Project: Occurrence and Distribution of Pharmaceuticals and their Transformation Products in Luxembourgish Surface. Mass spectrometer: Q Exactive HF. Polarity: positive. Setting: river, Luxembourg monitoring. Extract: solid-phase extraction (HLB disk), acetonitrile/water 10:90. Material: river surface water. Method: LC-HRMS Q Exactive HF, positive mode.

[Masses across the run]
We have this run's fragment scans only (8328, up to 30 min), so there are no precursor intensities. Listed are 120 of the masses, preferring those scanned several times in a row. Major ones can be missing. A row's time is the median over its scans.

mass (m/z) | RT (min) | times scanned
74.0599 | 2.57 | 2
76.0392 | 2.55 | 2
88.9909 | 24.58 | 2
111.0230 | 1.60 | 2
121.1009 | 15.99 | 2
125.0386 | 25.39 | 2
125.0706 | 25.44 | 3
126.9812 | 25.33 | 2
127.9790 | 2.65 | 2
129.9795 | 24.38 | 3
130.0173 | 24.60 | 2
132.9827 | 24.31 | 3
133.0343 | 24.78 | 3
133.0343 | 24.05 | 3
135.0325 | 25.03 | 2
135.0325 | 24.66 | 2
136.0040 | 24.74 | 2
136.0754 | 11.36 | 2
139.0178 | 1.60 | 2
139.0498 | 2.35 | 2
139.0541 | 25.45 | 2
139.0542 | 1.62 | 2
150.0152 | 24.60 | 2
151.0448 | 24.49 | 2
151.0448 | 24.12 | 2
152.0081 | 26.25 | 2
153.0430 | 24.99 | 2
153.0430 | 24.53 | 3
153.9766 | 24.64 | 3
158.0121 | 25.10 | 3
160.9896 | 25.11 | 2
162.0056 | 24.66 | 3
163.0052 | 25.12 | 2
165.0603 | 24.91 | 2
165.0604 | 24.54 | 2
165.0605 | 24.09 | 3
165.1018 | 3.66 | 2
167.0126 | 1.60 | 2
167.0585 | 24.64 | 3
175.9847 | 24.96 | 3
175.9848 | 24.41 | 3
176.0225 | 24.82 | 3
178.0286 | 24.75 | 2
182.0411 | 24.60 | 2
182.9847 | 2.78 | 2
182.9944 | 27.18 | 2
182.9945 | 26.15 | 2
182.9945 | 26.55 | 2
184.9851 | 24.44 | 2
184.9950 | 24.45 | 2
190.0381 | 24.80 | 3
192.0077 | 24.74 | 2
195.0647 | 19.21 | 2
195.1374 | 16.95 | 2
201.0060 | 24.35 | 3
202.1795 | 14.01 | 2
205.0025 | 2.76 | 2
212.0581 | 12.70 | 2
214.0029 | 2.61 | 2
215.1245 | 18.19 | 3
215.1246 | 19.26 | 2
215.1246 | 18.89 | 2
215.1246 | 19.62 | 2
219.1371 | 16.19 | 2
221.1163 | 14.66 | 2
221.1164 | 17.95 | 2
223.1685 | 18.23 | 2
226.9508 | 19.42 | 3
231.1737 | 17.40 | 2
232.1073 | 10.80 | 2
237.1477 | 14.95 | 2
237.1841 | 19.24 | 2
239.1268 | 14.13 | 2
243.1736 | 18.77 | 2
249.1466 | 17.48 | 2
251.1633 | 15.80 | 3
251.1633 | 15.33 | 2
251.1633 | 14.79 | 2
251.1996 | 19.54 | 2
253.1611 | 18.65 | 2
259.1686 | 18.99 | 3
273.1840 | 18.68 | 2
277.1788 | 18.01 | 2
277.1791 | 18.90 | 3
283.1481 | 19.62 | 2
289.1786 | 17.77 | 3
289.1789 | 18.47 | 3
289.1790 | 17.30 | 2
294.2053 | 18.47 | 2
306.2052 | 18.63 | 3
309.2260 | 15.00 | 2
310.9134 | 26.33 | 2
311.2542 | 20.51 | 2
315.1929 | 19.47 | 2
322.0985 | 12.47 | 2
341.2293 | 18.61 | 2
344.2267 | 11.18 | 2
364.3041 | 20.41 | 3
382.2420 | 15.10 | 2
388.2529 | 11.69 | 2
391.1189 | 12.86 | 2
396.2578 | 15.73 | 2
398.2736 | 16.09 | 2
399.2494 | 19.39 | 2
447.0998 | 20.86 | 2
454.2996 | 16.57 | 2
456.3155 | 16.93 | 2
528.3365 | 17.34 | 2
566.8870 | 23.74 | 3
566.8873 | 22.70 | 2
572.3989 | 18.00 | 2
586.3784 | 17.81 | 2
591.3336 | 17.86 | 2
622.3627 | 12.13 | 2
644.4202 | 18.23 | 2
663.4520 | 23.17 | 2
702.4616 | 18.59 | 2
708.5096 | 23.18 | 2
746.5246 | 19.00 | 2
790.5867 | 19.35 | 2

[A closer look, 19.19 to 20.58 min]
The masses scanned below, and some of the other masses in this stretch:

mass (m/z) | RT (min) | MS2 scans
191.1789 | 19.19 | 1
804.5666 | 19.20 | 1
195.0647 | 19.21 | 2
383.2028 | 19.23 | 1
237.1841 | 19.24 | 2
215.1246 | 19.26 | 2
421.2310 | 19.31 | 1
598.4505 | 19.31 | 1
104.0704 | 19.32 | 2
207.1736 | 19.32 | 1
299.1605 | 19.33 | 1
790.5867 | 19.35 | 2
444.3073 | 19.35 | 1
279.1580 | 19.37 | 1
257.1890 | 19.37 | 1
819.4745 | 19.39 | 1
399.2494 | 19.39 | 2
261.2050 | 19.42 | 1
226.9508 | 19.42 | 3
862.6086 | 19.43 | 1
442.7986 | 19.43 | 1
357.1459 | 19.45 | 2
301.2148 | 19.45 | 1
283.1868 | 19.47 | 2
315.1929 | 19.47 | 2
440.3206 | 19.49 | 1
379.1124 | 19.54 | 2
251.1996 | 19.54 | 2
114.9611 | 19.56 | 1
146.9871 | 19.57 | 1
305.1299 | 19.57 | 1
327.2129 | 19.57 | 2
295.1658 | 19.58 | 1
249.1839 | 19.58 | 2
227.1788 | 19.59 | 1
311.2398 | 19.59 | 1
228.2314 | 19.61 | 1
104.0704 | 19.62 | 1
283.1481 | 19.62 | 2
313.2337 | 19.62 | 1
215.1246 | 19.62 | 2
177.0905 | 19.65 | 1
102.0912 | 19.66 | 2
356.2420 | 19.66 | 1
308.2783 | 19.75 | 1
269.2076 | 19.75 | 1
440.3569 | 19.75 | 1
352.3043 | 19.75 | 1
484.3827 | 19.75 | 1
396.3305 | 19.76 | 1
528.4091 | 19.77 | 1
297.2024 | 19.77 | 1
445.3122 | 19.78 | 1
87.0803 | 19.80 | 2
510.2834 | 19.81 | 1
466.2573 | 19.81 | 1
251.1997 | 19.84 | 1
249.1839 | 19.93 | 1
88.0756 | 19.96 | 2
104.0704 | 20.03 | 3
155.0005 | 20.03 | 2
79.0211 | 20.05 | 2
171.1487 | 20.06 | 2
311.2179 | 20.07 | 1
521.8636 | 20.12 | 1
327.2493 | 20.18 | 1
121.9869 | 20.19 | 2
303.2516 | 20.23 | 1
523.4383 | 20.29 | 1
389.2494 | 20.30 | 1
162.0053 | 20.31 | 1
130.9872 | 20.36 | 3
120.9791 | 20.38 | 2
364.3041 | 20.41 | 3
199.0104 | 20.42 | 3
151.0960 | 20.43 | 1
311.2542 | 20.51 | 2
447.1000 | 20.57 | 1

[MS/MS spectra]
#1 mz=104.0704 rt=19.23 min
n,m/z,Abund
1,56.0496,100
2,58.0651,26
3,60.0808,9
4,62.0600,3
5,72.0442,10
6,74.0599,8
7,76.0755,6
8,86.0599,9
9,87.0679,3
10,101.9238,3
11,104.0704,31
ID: Ion formula C4H10NO2+; adduct and structure open.
Peak assignments: m/z 56.0496 C3H6N+ loss of CH4O2 | m/z 58.0651 C3H8N+ loss of CH2O2 | m/z 60.0808 C3H10N+ loss of CO2 | m/z 72.0442 C3H6NO+ loss of CH4O | m/z 74.0599 C3H8NO+ loss of CH2O | m/z 76.0755 C3H10NO+ loss of CO | m/z 86.0599 C4H8NO+ loss of H2O | m/z 104.0704 C4H10NO2+ (precursor)

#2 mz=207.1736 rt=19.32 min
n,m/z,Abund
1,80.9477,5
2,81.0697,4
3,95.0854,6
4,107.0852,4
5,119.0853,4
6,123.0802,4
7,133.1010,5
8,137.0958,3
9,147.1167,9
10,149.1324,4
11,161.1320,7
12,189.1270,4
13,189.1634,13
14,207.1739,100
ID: Ion formula C14H23O+; adduct and structure open.
Peak assignments: m/z 81.0697 C6H9+ | m/z 95.0854 C7H11+ | m/z 107.0852 C8H11+ | m/z 119.0853 C9H11+ loss of C5H12O | m/z 123.0802 C8H11O+ loss of C6H12 | m/z 133.1010 C10H13+ loss of C4H10O | m/z 137.0958 C9H13O+ loss of C5H10 | m/z 147.1167 C11H15+ loss of C3H8O | m/z 149.1324 C11H17+ loss of C3H6O | m/z 161.1320 C12H17+ loss of C2H6O | m/z 189.1634 C14H21+ loss of H2O | m/z 207.1739 C14H23O+ (precursor)

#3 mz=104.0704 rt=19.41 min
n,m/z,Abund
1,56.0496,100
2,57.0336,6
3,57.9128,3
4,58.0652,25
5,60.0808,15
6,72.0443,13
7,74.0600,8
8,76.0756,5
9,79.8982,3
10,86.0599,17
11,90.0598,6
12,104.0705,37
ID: Ion formula C4H10NO2+; adduct and structure open.
Peak assignments: m/z 56.0496 C3H6N+ loss of CH4O2 | m/z 57.0336 C3H5O+ loss of CH5NO | m/z 58.0652 C3H8N+ loss of CH2O2 | m/z 60.0808 C3H10N+ loss of CO2 | m/z 72.0443 C3H6NO+ loss of CH4O | m/z 74.0600 C3H8NO+ loss of CH2O | m/z 76.0756 C3H10NO+ loss of CO | m/z 86.0599 C4H8NO+ loss of H2O | m/z 104.0705 C4H10NO2+ (precursor)

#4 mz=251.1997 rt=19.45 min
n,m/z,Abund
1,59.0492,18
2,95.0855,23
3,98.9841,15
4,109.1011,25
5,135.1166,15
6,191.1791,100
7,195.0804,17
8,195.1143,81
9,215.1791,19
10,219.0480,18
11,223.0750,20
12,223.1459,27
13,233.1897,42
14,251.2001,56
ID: Ion C16H27O2+, likely [M+H]+ of C16H26O2; structure open.
Structure candidates for C16H26O2 [M+H]+, most likely first: Sclareolide, CC1(C)CCCC2(C)C1CCC1(C)OC(=O)CC12, p=36% | CC1CCC2=C(CCCC2(C)C)C1(C)CC(=O)O, p=6% | CC1CCC2C(C)(C)CCCC23OC(=O)CC13C, p=5% | CC1CCC2C(C)(C)CCCC23CC(=O)OC13C, p=5% | CC1CC2C(C)(C)CCCC2(C)C2CC(=O)OC12, p=4% | other, p=44%
Peak assignments: m/z 59.0492 C3H7O+ | m/z 95.0855 C7H11+ | m/z 109.1011 C8H13+ | m/z 135.1166 C10H15+ | m/z 191.1791 C14H23+ loss of C2H4O2 | m/z 215.1791 C16H23+ loss of 2 H2O | m/z 233.1897 C16H25O+ loss of H2O | m/z 251.2001 C16H27O2+ (precursor)

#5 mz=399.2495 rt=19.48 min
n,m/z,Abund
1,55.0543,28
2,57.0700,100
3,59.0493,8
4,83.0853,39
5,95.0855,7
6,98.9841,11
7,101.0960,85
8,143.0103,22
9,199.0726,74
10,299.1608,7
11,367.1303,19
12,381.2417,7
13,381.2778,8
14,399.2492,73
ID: [M+H]+, C18H39O7P, C(COCCCC)OP(=O)(OCCOCCCC)OCCOCCCC, Tri(butoxyethyl)phosphate [level 2]. Belongs to Organic acids and derivatives / Organic phosphoric acids and derivatives.
Peak assignments: m/z 55.0543 C4H7+ | m/z 57.0700 C4H9+ | m/z 59.0493 C3H7O+ | m/z 83.0853 C6H11+ | m/z 98.9841 H4O4P+ | m/z 101.0960 C6H13O+ | m/z 143.0103 C2H8O5P+ | m/z 199.0726 C6H16O5P+ | m/z 299.1608 C12H28O6P+ | m/z 399.2492 C18H40O7P+ (precursor)

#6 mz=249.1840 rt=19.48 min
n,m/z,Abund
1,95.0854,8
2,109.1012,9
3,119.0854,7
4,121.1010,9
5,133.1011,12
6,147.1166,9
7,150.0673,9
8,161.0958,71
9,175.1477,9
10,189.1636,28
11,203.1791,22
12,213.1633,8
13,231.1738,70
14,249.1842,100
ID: Ion formula C16H25O2+; adduct and structure open.
Peak assignments: m/z 95.0854 C7H11+ | m/z 109.1012 C8H13+ | m/z 119.0854 C9H11+ | m/z 121.1010 C9H13+ | m/z 133.1011 C10H13+ | m/z 147.1166 C11H15+ | m/z 150.0673 C9H10O2+• | m/z 161.0958 C11H13O+ loss of C5H12O | m/z 175.1477 C13H19+ loss of C3H6O2 | m/z 189.1636 C14H21+ loss of C2H4O2 | m/z 203.1791 C15H23+ loss of CH2O2 | m/z 213.1633 C16H21+ loss of 2 H2O | m/z 231.1738 C16H23O+ loss of H2O | m/z 249.1842 C16H25O2+ (precursor)

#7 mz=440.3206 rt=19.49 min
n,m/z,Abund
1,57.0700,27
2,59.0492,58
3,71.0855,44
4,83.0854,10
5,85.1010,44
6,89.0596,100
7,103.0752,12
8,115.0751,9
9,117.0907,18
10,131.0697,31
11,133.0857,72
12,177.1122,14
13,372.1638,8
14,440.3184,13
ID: Best ion formula, uncertain: C21H46NO8+. The call may need more than this one scan.
Peak assignments: m/z 57.0700 C4H9+ | m/z 59.0492 C3H7O+ | m/z 71.0855 C5H11+ | m/z 83.0854 C6H11+ | m/z 85.1010 C6H13+ | m/z 89.0596 C4H9O2+ | m/z 103.0752 C5H11O2+ | m/z 115.0751 C6H11O2+ | m/z 117.0907 C6H13O2+ | m/z 131.0697 C6H11O3+ | m/z 133.0857 C6H13O3+ | m/z 177.1122 C8H17O4+ | m/z 440.3184 C21H46NO8+ (precursor)

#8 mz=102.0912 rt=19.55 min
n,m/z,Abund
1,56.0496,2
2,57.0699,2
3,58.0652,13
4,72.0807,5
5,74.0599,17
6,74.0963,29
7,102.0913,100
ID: Ion formula C5H12NO+; adduct and structure open.
Peak assignments: m/z 56.0496 C3H6N+ loss of C2H6O | m/z 57.0699 C4H9+ loss of CH3NO | m/z 58.0652 C3H8N+ loss of C2H4O | m/z 72.0807 C4H10N+ loss of CH2O | m/z 74.0599 C3H8NO+ loss of C2H4 | m/z 74.0963 C4H12N+ loss of CO | m/z 102.0913 C5H12NO+ (precursor)

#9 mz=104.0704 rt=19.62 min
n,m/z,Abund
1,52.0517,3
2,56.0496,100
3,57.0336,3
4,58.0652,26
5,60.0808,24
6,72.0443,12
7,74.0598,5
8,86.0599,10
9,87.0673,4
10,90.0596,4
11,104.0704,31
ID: Ion formula C4H10NO2+; adduct and structure open.
Peak assignments: m/z 56.0496 C3H6N+ loss of CH4O2 | m/z 58.0652 C3H8N+ loss of CH2O2 | m/z 60.0808 C3H10N+ loss of CO2 | m/z 72.0443 C3H6NO+ loss of CH4O | m/z 74.0598 C3H8NO+ loss of CH2O | m/z 86.0599 C4H8NO+ loss of H2O | m/z 104.0704 C4H10NO2+ (precursor)

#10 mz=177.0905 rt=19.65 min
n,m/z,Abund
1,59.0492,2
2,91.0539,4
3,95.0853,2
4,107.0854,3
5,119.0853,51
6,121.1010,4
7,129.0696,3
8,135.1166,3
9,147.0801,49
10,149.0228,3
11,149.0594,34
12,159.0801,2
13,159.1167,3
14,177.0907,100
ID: Ion formula C11H13O2+; adduct and structure open. Likely class: Benzodioxoles.
Peak assignments: m/z 91.0539 C7H7+ loss of C4H6O2 | m/z 95.0853 C7H11+ loss of C4H2O2 | m/z 107.0854 C8H11+ loss of C3H2O2 | m/z 119.0853 C9H11+ loss of C2H2O2 | m/z 121.1010 C9H13+ loss of C2O2 | m/z 129.0696 C10H9+ loss of CH4O2 | m/z 147.0801 C10H11O+ loss of CH2O | m/z 149.0594 C9H9O2+ loss of C2H4 | m/z 159.0801 C11H11O+ loss of H2O | m/z 177.0907 C11H13O2+ (precursor)

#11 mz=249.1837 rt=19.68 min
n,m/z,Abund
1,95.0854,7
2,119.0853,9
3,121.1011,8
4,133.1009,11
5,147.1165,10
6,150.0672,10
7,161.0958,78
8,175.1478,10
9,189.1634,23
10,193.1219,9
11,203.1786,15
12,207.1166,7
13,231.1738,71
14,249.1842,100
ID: Ion formula C16H25O2+; adduct and structure open.
Peak assignments: m/z 95.0854 C7H11+ | m/z 119.0853 C9H11+ | m/z 121.1011 C9H13+ | m/z 133.1009 C10H13+ | m/z 147.1165 C11H15+ | m/z 150.0672 C9H10O2+• | m/z 161.0958 C11H13O+ loss of C5H12O | m/z 175.1478 C13H19+ loss of C3H6O2 | m/z 189.1634 C14H21+ loss of C2H4O2 | m/z 193.1219 C12H17O2+ loss of C4H8 | m/z 203.1786 C15H23+ loss of CH2O2 | m/z 231.1738 C16H23O+ loss of H2O | m/z 249.1842 C16H25O2+ (precursor)

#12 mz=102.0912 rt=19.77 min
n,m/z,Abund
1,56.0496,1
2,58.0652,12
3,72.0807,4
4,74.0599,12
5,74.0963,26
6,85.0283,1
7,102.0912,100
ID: Ion formula C5H12NO+; adduct and structure open.
Peak assignments: m/z 56.0496 C3H6N+ loss of C2H6O | m/z 58.0652 C3H8N+ loss of C2H4O | m/z 72.0807 C4H10N+ loss of CH2O | m/z 74.0599 C3H8NO+ loss of C2H4 | m/z 74.0963 C4H12N+ loss of CO | m/z 102.0912 C5H12NO+ (precursor)

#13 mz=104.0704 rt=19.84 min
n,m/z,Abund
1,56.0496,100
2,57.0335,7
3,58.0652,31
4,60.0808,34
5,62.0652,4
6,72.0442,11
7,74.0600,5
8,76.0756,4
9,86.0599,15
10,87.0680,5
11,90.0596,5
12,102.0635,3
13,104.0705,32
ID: Ion formula C4H10NO2+; adduct and structure open.
Peak assignments: m/z 56.0496 C3H6N+ loss of CH4O2 | m/z 57.0335 C3H5O+ loss of CH5NO | m/z 58.0652 C3H8N+ loss of CH2O2 | m/z 60.0808 C3H10N+ loss of CO2 | m/z 72.0442 C3H6NO+ loss of CH4O | m/z 74.0600 C3H8NO+ loss of CH2O | m/z 76.0756 C3H10NO+ loss of CO | m/z 86.0599 C4H8NO+ loss of H2O

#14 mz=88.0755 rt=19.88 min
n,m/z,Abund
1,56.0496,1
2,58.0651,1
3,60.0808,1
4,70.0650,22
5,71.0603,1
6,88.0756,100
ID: Ion C4H10NO+, likely [M+H]+ of C4H9NO; structure open.
Structure candidates for C4H9NO [M+H]+, most likely first: Morpholine, C1COCCN1, p=32% | 2-(1-Aziridinyl)ethanol, OCCN1CC1, p=9% | Dimethylacetamide, CC(=O)N(C)C, p=4% | other, p=55%
Peak assignments: m/z 60.0808 C3H10N+ loss of CO | m/z 70.0650 C4H8N+ loss of H2O | m/z 88.0756 C4H10NO+ (precursor)

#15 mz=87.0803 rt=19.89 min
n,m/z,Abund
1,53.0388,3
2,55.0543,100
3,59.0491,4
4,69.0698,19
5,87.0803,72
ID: Ion C5H11O+, likely [M+H]+ of C5H10O; structure open.
Structure candidates for C5H10O [M+H]+, most likely first: Pentanal, CCCCC=O, p=6% | 2-Pentanone, CCCC(C)=O, p=5% | Isovaleraldehyde, CC(C)CC=O, p=5% | other, p=84%
Peak assignments: m/z 55.0543 C4H7+ loss of CH4O | m/z 69.0698 C5H9+ loss of H2O | m/z 87.0803 C5H11O+ (precursor)

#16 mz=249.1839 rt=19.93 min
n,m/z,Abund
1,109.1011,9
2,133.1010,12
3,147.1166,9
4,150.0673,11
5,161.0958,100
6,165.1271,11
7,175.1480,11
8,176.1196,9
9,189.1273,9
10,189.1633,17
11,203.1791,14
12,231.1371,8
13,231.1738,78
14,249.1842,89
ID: Ion formula C16H25O2+; adduct and structure open.
Peak assignments: m/z 109.1011 C8H13+ | m/z 133.1010 C10H13+ | m/z 147.1166 C11H15+ | m/z 150.0673 C9H10O2+• | m/z 161.0958 C11H13O+ loss of C5H12O | m/z 165.1271 C11H17O+ loss of C5H8O | m/z 175.1480 C13H19+ loss of C3H6O2 | m/z 189.1273 C13H17O+ loss of C3H8O | m/z 189.1633 C14H21+ loss of C2H4O2 | m/z 203.1791 C15H23+ loss of CH2O2 | m/z 231.1738 C16H23O+ loss of H2O | m/z 249.1842 C16H25O2+ (precursor)

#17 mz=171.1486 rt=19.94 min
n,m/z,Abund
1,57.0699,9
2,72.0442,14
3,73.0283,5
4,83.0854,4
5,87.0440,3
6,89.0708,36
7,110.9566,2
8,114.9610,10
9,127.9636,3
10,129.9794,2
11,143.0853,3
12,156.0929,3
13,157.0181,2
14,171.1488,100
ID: Ion C9H19N2O+, likely [M+H]+ of C9H18N2O; structure open.
Structure candidates for C9H18N2O [M+H]+, most likely first: 3-Cyclohexyl-1,1-dimethylurea, CN(C)C(=O)NC1CCCCC1, p=31% | other, p=69%
Peak assignments: m/z 57.0699 C4H9+ | m/z 72.0442 C3H6NO+ loss of C6H13N | m/z 83.0854 C6H11+ loss of C3H8N2O | m/z 89.0708 C3H9N2O+ loss of C6H10 | m/z 171.1488 C9H19N2O+ (precursor)

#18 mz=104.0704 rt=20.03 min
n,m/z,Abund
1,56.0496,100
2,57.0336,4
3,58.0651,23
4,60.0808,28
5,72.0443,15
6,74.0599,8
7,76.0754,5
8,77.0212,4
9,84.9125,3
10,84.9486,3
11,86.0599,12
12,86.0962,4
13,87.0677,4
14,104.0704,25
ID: Ion formula C4H10NO2+; adduct and structure open.
Peak assignments: m/z 56.0496 C3H6N+ loss of CH4O2 | m/z 58.0651 C3H8N+ loss of CH2O2 | m/z 60.0808 C3H10N+ loss of CO2 | m/z 72.0443 C3H6NO+ loss of CH4O | m/z 74.0599 C3H8NO+ loss of CH2O | m/z 76.0754 C3H10NO+ loss of CO | m/z 86.0599 C4H8NO+ loss of H2O | m/z 104.0704 C4H10NO2+ (precursor)

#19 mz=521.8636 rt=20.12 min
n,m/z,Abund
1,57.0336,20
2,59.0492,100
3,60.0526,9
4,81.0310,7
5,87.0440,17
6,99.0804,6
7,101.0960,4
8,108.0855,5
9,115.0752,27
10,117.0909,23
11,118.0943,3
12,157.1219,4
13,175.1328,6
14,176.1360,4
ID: Small ions: 117.0909 C6H13O2+, 115.0752 C6H11O2+, 99.0804 C6H11O+, 87.0440 C4H7O2+, 59.0492 C3H7O+, 57.0336 C3H5O+. No confident formula. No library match.

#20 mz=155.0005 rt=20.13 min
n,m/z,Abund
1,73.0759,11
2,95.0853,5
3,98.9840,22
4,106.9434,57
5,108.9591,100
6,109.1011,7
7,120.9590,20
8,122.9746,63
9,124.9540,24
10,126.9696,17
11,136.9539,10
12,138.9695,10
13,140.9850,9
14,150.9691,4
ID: Neutral losses: C2H4 to 126.9696, CH4O to 122.9746, C2H6O to 108.9591. No confident formula. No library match.

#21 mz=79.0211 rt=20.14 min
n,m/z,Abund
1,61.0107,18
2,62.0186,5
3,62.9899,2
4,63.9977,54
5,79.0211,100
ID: C2H6OS, seen as [M+H]+; assigned to Dimethyl sulfoxide, C[S+](C)[O-].
Structure candidates for C2H6OS [M+H]+, most likely first: Dimethyl sulfoxide, C[S+](C)[O-], p=90% | other, p=10%
Peak assignments: m/z 61.0107 C2H5S+ loss of H2O | m/z 79.0211 C2H7OS+ (precursor)

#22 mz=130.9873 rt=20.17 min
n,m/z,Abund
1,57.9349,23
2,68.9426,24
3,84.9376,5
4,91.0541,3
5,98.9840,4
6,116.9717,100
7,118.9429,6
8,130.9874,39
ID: Likely inorganic or metal-containing ion.

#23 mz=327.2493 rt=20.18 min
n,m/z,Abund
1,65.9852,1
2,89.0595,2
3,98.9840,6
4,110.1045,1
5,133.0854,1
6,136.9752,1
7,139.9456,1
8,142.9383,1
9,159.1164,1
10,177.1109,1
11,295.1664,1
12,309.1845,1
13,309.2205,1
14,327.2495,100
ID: Small ions: 89.0595 C4H9O2+. Often a marker: 89.0595 (polyethylene glycol unit); isomers are possible. No confident formula. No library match.

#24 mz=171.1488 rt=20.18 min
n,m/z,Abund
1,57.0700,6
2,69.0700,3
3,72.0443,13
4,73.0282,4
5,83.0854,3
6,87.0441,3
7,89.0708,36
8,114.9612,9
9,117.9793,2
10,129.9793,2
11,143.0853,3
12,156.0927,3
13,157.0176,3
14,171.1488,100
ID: Ion C9H19N2O+, likely [M+H]+ of C9H18N2O; structure open. This scan alone may not settle the call.
Structure candidates for C9H18N2O [M+H]+, most likely first: 3-Cyclohexyl-1,1-dimethylurea, CN(C)C(=O)NC1CCCCC1, p=29% | other, p=71%
Peak assignments: m/z 57.0700 C4H9+ | m/z 69.0700 C5H9+ | m/z 72.0443 C3H6NO+ loss of C6H13N | m/z 83.0854 C6H11+ loss of C3H8N2O | m/z 89.0708 C3H9N2O+ loss of C6H10 | m/z 171.1488 C9H19N2O+ (precursor)

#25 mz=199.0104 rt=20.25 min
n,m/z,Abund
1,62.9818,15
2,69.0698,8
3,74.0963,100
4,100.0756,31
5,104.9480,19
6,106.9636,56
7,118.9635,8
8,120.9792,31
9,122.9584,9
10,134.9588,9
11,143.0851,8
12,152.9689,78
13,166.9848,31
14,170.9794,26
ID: Likely inorganic or metal-containing ion.

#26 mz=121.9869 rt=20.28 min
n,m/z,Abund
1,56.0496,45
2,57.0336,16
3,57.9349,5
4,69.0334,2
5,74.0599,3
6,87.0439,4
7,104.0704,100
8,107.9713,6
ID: Likely inorganic or metal-containing ion. This scan alone may not settle the call.

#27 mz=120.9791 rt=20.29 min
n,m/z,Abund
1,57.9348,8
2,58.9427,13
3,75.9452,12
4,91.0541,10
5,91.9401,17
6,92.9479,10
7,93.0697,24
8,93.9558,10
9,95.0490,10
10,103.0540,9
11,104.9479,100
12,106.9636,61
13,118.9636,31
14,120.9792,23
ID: Likely inorganic or metal-containing ion.

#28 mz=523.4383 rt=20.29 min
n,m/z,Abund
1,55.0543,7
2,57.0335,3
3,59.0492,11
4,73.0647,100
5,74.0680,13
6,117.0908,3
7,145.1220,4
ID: Small ions: 73.0647 C4H9O+, 59.0492 C3H7O+, 55.0543 C4H7+. No confident formula. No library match.

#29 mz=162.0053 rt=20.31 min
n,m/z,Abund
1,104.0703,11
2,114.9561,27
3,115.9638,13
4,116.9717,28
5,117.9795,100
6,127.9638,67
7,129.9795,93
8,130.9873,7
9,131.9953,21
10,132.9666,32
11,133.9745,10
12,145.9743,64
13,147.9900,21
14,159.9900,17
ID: Likely inorganic or metal-containing ion.

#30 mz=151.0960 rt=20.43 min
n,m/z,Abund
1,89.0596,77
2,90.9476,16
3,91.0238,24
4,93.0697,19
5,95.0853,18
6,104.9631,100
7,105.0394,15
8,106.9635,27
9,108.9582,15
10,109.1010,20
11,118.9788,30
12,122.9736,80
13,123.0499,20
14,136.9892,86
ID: Best ion formula, uncertain: C6H15O4+. Some main peaks are unassigned, so the spectrum may be mixed.

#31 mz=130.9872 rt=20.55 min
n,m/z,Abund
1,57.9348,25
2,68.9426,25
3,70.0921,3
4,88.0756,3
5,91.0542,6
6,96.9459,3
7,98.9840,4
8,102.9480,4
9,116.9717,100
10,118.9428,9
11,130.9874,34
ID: Likely inorganic or metal-containing ion.

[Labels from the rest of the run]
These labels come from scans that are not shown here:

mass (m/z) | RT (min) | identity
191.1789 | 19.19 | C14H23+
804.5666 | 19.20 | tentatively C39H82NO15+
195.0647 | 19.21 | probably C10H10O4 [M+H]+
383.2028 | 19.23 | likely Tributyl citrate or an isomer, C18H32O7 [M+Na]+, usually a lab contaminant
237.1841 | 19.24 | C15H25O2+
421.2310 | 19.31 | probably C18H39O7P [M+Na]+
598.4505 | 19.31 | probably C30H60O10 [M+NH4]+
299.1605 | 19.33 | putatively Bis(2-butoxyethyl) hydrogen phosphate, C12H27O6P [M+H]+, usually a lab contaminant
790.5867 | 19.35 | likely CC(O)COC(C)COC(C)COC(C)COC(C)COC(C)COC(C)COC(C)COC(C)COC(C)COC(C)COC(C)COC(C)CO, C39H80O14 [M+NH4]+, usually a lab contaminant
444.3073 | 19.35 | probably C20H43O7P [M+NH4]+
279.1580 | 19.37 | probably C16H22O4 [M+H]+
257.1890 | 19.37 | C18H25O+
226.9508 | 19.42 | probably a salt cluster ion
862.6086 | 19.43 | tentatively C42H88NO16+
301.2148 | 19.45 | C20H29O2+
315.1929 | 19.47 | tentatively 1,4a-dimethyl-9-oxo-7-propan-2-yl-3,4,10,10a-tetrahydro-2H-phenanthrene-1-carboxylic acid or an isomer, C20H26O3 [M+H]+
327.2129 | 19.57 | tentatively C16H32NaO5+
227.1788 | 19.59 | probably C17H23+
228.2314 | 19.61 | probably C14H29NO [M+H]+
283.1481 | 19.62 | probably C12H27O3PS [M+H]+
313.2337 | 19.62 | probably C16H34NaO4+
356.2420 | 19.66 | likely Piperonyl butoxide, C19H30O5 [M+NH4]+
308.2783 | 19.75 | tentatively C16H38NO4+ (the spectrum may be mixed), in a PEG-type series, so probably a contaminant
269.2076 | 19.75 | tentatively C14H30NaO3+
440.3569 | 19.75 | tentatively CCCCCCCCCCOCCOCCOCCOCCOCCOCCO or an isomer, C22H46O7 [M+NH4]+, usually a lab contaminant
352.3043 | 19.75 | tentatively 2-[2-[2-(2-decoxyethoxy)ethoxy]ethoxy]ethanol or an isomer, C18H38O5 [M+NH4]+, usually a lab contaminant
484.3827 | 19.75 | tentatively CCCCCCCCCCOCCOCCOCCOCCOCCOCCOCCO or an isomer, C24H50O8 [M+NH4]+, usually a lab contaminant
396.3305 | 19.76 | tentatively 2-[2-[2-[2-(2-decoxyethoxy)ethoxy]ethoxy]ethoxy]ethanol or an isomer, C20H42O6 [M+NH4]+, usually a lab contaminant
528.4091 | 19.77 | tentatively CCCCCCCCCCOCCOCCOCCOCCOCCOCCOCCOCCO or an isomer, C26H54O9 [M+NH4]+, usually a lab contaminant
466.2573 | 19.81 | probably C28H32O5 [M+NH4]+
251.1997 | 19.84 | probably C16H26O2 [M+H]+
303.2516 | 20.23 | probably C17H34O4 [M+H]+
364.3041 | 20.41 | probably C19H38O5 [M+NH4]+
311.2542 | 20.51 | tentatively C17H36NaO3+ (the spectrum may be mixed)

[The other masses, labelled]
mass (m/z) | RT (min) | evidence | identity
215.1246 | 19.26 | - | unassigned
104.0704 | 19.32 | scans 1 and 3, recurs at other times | C4H10NO2+ (perhaps background, or a peak's tail)
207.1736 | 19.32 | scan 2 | C14H23O+
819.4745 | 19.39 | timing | probably [2M+Na]+ of the molecule that gives 399.2494 (putatively Tri(butoxyethyl)phosphate), usually a lab contaminant
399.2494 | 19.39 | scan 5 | putatively Tri(butoxyethyl)phosphate, C18H39O7P [M+H]+, usually a lab contaminant
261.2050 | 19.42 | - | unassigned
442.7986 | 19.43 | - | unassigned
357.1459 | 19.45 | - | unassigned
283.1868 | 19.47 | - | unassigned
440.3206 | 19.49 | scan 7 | tentatively C21H46NO8+
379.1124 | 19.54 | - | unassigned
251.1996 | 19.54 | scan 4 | probably C16H26O2 [M+H]+
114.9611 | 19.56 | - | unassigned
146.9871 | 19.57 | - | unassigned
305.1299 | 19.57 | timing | probably [M+Na]+ of the molecule that gives 283.1481 (C12H27O3PS)
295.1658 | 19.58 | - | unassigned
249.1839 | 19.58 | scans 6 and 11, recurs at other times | C16H25O2+ (perhaps background, or a peak's tail)
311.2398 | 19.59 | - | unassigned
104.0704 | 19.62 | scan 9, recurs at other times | C4H10NO2+ (perhaps background, or a peak's tail)
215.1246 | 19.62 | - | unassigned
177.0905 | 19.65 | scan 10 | C11H13O2+
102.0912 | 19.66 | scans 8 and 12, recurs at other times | C5H12NO+ (perhaps background, or a peak's tail)
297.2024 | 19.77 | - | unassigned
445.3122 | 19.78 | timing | probably [M+Na]+ of the molecule that gives 440.3569 (tentatively CCCCCCCCCCOCCOCCOCCOCCOCCOCCO or an isomer), usually a lab contaminant
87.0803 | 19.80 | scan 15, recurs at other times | probably C5H10O [M+H]+ (perhaps background, or a peak's tail)
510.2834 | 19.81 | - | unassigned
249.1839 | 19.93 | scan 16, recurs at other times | C16H25O2+ (perhaps background, or a peak's tail)
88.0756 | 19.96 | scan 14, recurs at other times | probably C4H9NO [M+H]+ (perhaps background, or a peak's tail)
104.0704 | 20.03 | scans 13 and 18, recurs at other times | C4H10NO2+ (perhaps background, or a peak's tail)
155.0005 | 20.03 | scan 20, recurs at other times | unassigned (perhaps background, or a peak's tail)
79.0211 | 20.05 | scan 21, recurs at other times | Dimethyl sulfoxide, C2H6OS [M+H]+, usually a lab contaminant (perhaps background, or a peak's tail)
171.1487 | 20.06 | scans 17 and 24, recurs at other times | probably C9H18N2O [M+H]+ (perhaps background, or a peak's tail)
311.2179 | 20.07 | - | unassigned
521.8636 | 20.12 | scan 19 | unassigned
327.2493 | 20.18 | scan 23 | unassigned
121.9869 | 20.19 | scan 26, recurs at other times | probably an inorganic or metal-containing ion (perhaps background, or a peak's tail)
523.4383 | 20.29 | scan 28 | unassigned
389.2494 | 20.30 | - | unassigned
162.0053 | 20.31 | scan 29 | probably an inorganic or metal-containing ion
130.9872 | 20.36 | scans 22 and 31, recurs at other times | probably an inorganic or metal-containing ion (perhaps background, or a peak's tail)
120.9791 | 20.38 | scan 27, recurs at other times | probably an inorganic or metal-containing ion (perhaps background, or a peak's tail)
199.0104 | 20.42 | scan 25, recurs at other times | probably an inorganic or metal-containing ion (perhaps background, or a peak's tail)
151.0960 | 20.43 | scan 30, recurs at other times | tentatively C6H15O4+ (the spectrum may be mixed) (perhaps background, or a peak's tail)
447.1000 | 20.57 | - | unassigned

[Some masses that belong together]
- At 19.39 min, 2 masses probably come from one molecule, putatively Tri(butoxyethyl)phosphate (C18H39O7P), usually a lab contaminant: 399.2494 [M+H]+ and 819.4745 [2M+Na]+.
- At 19.62 min, 2 masses probably come from one molecule, C12H27O3PS: 283.1481 [M+H]+ and 305.1299 [M+Na]+.
- At 19.75 min, 2 masses probably come from one molecule, tentatively CCCCCCCCCCOCCOCCOCCOCCOCCOCCO or an isomer (C22H46O7), usually a lab contaminant: 440.3569 [M+NH4]+ and 445.3122 [M+Na]+.